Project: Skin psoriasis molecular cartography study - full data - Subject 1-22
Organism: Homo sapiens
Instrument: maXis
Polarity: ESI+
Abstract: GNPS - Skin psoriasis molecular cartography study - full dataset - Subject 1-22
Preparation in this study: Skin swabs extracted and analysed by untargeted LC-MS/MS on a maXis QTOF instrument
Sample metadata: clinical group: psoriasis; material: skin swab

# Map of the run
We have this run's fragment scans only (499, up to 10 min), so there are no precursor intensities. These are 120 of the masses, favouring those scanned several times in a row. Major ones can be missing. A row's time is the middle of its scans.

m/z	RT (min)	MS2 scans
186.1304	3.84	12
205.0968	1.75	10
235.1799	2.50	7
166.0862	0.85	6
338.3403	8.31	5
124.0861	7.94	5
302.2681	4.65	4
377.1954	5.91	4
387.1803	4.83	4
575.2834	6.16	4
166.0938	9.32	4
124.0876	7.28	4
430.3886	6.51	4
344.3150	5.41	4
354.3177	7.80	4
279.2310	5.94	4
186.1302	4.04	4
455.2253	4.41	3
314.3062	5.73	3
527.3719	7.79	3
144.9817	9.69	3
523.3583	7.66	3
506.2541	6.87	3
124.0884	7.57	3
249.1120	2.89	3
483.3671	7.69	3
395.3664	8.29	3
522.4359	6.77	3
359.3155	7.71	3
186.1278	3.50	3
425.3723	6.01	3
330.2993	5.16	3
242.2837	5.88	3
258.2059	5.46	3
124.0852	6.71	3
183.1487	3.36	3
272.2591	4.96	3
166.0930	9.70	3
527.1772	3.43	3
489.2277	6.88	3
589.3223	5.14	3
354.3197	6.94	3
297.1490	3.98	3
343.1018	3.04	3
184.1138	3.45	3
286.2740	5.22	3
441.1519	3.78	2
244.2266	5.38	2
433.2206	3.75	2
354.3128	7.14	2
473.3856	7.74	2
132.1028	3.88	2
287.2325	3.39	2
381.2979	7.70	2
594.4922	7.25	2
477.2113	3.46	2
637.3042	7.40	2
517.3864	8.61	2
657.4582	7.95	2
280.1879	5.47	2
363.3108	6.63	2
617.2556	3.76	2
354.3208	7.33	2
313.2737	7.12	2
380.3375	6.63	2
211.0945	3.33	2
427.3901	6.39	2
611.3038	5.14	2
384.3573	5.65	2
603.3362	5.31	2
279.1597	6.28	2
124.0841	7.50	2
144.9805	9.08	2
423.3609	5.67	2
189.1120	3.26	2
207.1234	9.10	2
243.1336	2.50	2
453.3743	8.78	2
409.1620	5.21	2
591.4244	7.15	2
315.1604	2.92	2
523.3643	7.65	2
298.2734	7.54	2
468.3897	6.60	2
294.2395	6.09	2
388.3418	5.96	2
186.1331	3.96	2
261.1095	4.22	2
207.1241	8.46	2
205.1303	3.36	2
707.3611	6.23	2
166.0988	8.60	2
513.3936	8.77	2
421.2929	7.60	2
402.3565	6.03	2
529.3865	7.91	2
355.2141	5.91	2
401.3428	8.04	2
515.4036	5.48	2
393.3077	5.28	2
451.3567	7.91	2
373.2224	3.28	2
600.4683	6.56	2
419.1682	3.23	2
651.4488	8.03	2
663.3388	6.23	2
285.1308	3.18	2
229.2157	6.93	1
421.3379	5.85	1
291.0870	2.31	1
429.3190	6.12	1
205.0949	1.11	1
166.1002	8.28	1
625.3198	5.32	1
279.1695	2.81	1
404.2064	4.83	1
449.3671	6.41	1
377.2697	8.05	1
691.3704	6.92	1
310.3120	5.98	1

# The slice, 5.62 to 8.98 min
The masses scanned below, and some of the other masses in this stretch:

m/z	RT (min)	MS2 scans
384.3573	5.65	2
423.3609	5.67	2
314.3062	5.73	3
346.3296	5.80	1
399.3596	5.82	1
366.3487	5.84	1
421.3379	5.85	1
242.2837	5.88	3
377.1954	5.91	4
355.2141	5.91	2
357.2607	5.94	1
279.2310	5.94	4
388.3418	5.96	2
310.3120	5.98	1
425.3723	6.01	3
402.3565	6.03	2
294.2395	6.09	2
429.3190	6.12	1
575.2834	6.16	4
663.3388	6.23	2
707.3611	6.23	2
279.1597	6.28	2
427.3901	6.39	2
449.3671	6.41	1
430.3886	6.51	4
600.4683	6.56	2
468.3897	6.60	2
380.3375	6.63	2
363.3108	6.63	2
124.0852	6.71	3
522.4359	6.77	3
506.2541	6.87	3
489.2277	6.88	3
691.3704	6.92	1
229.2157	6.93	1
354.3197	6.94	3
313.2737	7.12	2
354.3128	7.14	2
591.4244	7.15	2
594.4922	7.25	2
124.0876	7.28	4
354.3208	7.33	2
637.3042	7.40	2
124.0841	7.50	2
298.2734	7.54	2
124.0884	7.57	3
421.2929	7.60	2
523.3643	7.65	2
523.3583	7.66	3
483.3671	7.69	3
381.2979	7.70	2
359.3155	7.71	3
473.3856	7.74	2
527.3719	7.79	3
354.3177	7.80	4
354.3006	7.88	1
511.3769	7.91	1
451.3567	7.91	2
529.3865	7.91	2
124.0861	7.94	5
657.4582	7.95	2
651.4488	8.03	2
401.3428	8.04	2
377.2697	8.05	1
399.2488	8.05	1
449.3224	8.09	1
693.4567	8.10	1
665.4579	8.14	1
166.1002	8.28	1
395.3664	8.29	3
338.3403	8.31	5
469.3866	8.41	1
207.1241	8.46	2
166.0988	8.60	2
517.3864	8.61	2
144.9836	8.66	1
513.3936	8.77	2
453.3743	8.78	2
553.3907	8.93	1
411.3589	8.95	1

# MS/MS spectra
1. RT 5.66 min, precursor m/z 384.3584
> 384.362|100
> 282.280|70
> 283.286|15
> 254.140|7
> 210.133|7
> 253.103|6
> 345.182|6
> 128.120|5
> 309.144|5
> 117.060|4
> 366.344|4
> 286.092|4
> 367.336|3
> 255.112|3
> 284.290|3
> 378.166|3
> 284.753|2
Ranked ion formulas (unconfirmed): C22H46N3O2+ 0.12.

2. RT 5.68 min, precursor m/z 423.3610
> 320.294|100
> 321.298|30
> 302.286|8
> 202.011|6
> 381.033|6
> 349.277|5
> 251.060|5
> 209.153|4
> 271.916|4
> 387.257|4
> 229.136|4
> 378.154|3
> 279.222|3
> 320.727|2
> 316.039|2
Ion formula probably C25H47N2O3+. A better scan would help confirm this. Estimated probability 0.70.
Annotated peaks:
  320.294: C21H38NO+
  302.286: C21H36N+
  209.153: C13H21O2+
Possible structures for C25H46N2O3 [M+H]+ (probability):
  CCCCCC=CCC=CCCCCCCCC(=O)NCCC[N+](C)(C)CC(=O)[O-]: 28%
  not listed: 72%

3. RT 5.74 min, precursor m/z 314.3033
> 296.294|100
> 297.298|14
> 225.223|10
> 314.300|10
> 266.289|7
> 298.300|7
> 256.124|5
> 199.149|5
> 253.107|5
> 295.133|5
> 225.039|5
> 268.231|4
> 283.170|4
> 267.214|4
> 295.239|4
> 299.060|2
Ion C19H40NO2+, likely [M+H]+ of C19H39NO2; structure open. A better scan would help confirm this. Estimated probability 0.81.
Annotated peaks:
  296.294: C19H38NO+
  225.223: C15H29O+

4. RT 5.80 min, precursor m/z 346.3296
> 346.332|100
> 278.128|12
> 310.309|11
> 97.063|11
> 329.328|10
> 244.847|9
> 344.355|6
Ion formula probably C20H44NO3+. A better scan would help confirm this.

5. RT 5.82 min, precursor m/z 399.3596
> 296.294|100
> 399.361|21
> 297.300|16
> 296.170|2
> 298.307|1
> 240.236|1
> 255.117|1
[M+H]+ of C23H46N2O3; probably pendecamaine, CCCCCCCCCCCCCCCC(=O)NCCC[N+](C)(C)CC(=O)[O-] or a near isomer. Estimated probability 0.80. Class: Carboxylic acids and derivatives.
Annotated peaks:
  399.361: C23H47N2O3+ (precursor)
  296.294: C19H38NO+

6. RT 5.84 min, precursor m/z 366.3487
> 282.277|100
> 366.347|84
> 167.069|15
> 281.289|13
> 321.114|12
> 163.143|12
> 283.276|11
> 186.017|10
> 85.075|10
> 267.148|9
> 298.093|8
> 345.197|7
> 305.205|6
Low-mass fragments fit 163.143 C7H19N2O2+, 85.075 C4H9N2+. Ranked ion formulas (unconfirmed): C22H44N3O+ 0.16.

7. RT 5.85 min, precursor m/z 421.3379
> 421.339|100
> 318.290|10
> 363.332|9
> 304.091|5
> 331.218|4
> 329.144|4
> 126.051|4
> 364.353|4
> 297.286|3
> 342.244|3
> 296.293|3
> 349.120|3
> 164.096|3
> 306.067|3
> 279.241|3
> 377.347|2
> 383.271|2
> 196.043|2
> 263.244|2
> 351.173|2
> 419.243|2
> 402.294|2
Ion formula probably C23H46N2NaO3+. A better scan would help confirm this.

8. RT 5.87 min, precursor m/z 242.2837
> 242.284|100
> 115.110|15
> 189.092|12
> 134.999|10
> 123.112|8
The ion is C16H36N+.

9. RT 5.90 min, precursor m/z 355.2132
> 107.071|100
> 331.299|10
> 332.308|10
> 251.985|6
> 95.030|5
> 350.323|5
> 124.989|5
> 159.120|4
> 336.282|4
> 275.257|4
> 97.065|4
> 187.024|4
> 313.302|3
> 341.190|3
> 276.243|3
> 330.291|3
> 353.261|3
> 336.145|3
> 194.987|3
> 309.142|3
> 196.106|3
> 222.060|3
[M+H]+ of C16H34O6S; a weak lead is 2-(2-dodecoxyethoxy)ethyl hydrogen sulfate, CCCCCCCCCCCCOCCOCCOS(=O)(=O)O or something close to it. A better scan would help confirm this. Estimated probability 0.70.
Annotated peaks:
  159.120: C9H19S+
  107.071: C4H11O3+

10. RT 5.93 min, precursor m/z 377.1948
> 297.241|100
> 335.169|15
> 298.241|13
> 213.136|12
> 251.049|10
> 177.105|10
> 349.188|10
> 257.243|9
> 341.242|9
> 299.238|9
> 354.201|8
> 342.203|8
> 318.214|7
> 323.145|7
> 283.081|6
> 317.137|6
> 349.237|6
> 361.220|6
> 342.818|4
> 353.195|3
Appears at about the same time as scan 9, and together they fit one molecule, C16H34O6S, as [M+H]+ there and [M+Na]+ here. So this ion is probably C16H34NaO6S+.
Annotated peaks:
  317.137: C13H26NaO5S+
  297.241: C16H34NaO3+
Possible structures for C16H34O6S [M+Na]+ (probability):
  2-(2-dodecoxyethoxy)ethyl hydrogen sulfate, CCCCCCCCCCCCOCCOCCOS(=O)(=O)O: 38%
  not listed: 62%

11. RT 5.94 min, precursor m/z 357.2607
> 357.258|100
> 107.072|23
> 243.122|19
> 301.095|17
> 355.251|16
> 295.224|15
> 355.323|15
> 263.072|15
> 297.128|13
The ion is C18H38NaO5+. Another ion of the same compound would help confirm this.

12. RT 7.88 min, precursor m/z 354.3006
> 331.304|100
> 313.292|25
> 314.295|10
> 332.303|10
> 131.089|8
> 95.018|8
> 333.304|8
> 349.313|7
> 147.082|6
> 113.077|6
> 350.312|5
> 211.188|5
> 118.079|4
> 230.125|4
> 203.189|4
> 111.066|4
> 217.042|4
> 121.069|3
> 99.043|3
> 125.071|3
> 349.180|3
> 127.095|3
Ion formula probably C21H40NO3+. Some main peaks are unassigned, so the spectrum may be mixed.

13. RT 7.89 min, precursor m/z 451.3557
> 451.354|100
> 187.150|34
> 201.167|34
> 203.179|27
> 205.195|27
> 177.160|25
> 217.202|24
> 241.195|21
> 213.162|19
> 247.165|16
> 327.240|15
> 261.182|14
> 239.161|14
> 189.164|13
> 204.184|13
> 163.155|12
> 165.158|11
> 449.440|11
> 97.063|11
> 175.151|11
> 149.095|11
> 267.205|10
The ion is C31H47O2+. A better scan would help confirm this. Some main peaks are unassigned, so the spectrum may be mixed.

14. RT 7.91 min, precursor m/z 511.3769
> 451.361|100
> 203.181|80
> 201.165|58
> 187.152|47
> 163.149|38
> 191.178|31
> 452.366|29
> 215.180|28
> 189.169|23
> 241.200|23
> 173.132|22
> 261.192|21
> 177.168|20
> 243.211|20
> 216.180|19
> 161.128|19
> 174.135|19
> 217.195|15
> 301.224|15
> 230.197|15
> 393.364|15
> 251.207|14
The ion is C33H51O4+.

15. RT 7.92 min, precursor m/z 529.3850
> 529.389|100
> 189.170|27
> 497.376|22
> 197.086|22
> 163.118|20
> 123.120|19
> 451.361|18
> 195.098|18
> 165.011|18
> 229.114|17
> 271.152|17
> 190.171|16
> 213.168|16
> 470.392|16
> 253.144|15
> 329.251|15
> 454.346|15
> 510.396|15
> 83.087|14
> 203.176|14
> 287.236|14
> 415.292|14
Ion formula probably C33H53O5+. A better scan would help confirm this. Some main peaks are unassigned, so the spectrum may be mixed.

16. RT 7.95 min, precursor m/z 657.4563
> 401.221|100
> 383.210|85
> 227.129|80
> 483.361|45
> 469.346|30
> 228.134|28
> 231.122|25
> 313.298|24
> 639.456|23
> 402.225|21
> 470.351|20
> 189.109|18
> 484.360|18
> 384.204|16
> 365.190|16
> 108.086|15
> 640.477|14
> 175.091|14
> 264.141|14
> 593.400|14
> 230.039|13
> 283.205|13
The ion is C36H65O10+. A better scan would help confirm this. Some main peaks are unassigned, so the spectrum may be mixed.

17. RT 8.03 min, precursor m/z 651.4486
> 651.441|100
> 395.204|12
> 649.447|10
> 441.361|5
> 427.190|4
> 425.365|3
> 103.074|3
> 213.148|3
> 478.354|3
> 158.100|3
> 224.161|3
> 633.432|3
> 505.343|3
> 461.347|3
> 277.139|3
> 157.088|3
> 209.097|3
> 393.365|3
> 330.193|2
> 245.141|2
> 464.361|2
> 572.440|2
Ion formula probably C35H64NaO9+. Another ion of the same compound would help confirm this.

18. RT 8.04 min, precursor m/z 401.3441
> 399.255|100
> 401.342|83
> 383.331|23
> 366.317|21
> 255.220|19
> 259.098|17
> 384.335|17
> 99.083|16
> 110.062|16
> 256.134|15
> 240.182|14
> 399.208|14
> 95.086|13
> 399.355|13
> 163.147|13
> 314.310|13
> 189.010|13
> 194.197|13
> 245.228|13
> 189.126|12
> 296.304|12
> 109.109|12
The ion is C27H45O2+. A better scan would help confirm this. Some main peaks are unassigned, so the spectrum may be mixed.

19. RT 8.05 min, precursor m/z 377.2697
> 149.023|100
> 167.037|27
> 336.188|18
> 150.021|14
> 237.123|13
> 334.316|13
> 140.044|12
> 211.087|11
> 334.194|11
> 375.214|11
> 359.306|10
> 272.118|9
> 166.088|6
Ion formula probably C23H37O4+. A better scan would help confirm this. Some main peaks are unassigned, so the spectrum may be mixed.

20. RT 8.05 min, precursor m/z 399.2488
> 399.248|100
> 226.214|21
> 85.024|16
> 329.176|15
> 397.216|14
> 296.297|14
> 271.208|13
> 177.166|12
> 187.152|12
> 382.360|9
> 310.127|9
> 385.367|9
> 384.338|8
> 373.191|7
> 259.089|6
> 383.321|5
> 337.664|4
Ion formula probably C23H36NaO4+. A better scan would help confirm this.

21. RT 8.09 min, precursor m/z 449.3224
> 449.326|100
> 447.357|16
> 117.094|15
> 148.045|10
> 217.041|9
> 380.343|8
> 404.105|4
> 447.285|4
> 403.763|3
Ion formula probably C25H46NaO5+. Another ion of the same compound would help confirm this.

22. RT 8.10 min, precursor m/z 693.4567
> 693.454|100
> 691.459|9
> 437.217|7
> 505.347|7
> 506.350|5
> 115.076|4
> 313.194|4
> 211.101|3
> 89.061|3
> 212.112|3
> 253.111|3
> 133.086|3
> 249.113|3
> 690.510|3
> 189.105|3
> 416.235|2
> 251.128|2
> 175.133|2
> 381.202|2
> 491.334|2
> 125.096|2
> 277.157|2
Ion formula probably C37H66NaO10+. Estimated probability 0.88. Class: Glycerolipids. A better scan would help confirm this.
Annotated peaks:
  693.454: C37H66NaO10+ (precursor)
  505.347: C28H50NaO6+
  437.217: C21H34NaO8+
  251.128: C14H19O4+
  249.113: C14H17O4+
  175.133: C9H19O3+
  125.096: C8H13O+
  115.076: C6H11O2+

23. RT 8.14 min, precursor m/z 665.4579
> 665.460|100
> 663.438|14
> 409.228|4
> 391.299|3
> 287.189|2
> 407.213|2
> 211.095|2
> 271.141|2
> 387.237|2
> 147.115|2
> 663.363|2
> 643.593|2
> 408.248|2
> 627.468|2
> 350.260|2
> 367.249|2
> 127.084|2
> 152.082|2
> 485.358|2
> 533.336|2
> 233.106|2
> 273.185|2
Ion formula probably C36H66NaO9+. Another ion of the same compound would help confirm this.

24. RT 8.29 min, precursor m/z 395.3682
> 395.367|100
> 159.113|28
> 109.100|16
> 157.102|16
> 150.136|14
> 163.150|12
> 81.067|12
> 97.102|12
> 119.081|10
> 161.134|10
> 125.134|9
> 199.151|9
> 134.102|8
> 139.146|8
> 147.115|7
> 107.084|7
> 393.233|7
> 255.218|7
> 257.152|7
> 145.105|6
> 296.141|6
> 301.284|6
Ion formula probably C29H47+. A better scan would help confirm this.

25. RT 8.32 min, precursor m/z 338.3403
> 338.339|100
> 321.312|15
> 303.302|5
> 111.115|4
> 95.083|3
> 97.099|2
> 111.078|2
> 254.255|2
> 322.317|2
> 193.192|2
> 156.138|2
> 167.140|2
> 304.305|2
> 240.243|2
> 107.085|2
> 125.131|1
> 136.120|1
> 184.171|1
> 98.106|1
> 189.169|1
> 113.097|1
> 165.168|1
Ion formula probably C22H44NO+.

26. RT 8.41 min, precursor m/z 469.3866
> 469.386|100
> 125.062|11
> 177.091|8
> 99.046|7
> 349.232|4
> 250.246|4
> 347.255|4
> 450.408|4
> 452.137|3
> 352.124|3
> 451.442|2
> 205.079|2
Ion formula probably C26H54NaO5+. Another ion of the same compound would help confirm this.

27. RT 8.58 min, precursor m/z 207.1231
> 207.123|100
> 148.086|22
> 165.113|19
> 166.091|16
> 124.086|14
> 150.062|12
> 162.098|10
Ion C10H15N4O+, likely [M+H]+ of C10H14N4O; structure open. A better scan would help confirm this. Estimated probability 0.75.
Annotated peaks:
  207.123: C10H15N4O+ (precursor)
  165.113: C8H13N4+
  148.086: C8H10N3+
  124.086: C6H10N3+

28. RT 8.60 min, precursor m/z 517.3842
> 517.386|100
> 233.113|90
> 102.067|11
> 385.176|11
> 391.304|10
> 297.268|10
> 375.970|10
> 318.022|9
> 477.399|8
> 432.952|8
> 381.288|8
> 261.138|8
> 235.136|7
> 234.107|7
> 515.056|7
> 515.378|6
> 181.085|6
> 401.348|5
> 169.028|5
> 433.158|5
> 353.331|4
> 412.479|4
Ion formula probably C32H53O5+. A better scan would help confirm this.

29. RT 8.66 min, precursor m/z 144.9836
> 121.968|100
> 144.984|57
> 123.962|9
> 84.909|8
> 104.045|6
Ion formula probably C5H2N2NaS+. A better scan would help confirm this. Some main peaks are unassigned, so the spectrum may be mixed.

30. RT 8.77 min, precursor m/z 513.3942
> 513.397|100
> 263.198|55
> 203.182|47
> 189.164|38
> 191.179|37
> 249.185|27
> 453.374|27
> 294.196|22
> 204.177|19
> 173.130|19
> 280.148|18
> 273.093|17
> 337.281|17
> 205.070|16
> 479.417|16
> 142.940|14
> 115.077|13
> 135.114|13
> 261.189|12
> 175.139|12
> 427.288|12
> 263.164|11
The ion is C33H53O4+.

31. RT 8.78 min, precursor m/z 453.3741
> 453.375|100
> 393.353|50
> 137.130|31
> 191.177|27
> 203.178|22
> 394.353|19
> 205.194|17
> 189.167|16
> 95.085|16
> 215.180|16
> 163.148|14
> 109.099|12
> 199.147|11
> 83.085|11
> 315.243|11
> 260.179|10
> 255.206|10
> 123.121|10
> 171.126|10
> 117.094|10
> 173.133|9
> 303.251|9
The ion is C31H49O2+.

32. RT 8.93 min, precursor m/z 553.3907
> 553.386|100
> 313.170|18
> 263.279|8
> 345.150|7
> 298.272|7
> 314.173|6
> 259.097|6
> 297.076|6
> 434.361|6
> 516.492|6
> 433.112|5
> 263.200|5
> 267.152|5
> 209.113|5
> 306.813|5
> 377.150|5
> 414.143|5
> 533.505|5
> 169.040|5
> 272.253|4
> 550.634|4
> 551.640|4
Ion formula probably C33H54NaO5+. A better scan would help confirm this.

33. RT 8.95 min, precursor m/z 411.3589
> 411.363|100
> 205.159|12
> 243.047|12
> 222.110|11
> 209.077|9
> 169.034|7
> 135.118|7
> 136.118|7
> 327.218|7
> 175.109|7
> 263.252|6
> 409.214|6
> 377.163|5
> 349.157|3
Ion formula probably C29H47O+. A better scan would help confirm this.

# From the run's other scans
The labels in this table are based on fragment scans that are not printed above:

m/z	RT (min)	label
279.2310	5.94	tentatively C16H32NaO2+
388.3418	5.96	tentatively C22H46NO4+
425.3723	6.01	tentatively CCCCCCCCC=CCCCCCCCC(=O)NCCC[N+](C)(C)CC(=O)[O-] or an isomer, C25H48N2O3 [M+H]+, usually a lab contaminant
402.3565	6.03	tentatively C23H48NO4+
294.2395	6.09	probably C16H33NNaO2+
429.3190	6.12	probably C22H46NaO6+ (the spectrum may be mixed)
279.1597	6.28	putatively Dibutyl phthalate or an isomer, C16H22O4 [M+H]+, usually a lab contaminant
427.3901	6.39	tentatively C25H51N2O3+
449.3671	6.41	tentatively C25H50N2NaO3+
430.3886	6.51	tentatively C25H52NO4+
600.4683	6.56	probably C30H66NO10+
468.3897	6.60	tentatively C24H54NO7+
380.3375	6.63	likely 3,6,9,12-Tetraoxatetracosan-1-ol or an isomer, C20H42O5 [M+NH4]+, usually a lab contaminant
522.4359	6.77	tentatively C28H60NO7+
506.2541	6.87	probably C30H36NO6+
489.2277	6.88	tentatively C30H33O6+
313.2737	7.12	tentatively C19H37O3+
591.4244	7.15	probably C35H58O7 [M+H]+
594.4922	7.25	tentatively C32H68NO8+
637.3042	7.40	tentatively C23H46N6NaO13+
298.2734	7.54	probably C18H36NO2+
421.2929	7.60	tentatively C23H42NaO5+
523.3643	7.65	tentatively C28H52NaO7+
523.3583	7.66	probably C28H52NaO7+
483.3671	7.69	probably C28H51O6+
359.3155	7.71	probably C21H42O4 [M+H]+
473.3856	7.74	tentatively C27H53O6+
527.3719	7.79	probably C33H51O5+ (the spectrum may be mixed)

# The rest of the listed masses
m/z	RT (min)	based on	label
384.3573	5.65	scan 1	unknown
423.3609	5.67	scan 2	tentatively C25H47N2O3+
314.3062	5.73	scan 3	probably C19H39NO2 [M+H]+
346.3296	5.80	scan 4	tentatively C20H44NO3+
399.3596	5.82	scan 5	likely pendecamaine or an isomer, C23H46N2O3 [M+H]+, usually a lab contaminant
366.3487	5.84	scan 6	unknown
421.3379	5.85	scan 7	tentatively C23H46N2NaO3+
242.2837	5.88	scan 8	probably C16H36N+
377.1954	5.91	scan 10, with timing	probably [M+Na]+ of the molecule that gives 355.2141 (tentatively 2-(2-dodecoxyethoxy)ethyl hydrogen sulfate or an isomer), usually a lab contaminant
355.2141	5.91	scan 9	tentatively 2-(2-dodecoxyethoxy)ethyl hydrogen sulfate or an isomer, C16H34O6S [M+H]+, usually a lab contaminant
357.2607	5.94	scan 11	probably C18H38NaO5+
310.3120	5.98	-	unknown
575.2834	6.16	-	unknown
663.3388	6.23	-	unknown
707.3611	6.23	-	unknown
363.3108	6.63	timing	probably [M+H]+ of the molecule that gives 380.3375 (likely 3,6,9,12-Tetraoxatetracosan-1-ol or an isomer), usually a lab contaminant
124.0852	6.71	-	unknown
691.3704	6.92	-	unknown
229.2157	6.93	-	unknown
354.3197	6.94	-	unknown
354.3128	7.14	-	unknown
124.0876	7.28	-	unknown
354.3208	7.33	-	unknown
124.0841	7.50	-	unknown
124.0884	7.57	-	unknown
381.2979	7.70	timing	probably [M+Na]+ of the molecule that gives 359.3155 (C21H42O4)
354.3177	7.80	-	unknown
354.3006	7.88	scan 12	tentatively C21H40NO3+ (the spectrum may be mixed)
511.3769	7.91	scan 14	probably C33H51O4+
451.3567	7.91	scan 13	probably C31H47O2+ (the spectrum may be mixed)
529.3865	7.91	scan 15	tentatively C33H53O5+ (the spectrum may be mixed)
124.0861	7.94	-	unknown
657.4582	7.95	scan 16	probably C36H65O10+ (the spectrum may be mixed)
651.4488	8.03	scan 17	tentatively C35H64NaO9+
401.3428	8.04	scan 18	probably C27H45O2+ (the spectrum may be mixed)
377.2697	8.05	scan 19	tentatively C23H37O4+ (the spectrum may be mixed)
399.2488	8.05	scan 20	tentatively C23H36NaO4+
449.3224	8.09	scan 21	tentatively C25H46NaO5+
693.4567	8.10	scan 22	tentatively C37H66NaO10+
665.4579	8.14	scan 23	tentatively C36H66NaO9+
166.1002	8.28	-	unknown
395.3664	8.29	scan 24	tentatively C29H47+
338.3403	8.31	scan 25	tentatively C22H44NO+
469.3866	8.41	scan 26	tentatively C26H54NaO5+
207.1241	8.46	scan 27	probably C10H14N4O [M+H]+
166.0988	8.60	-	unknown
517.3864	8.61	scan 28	tentatively C32H53O5+
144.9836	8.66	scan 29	tentatively C5H2N2NaS+ (the spectrum may be mixed)
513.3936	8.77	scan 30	probably C33H53O4+
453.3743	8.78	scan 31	probably C31H49O2+
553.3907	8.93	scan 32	tentatively C33H54NaO5+
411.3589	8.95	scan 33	tentatively C29H47O+

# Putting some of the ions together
- At 5.91 min, 2 masses probably come from one molecule, tentatively 2-(2-dodecoxyethoxy)ethyl hydrogen sulfate or an isomer (C16H34O6S), usually a lab contaminant: 355.2141 [M+H]+ and 377.1954 [M+Na]+.
- At 6.63 min, 2 masses probably come from one molecule, likely 3,6,9,12-Tetraoxatetracosan-1-ol or an isomer (C20H42O5), usually a lab contaminant: 380.3375 [M+NH4]+ and 363.3108 [M+H]+.
- At 7.71 min, 2 masses probably come from one molecule, C21H42O4: 359.3155 [M+H]+ and 381.2979 [M+Na]+.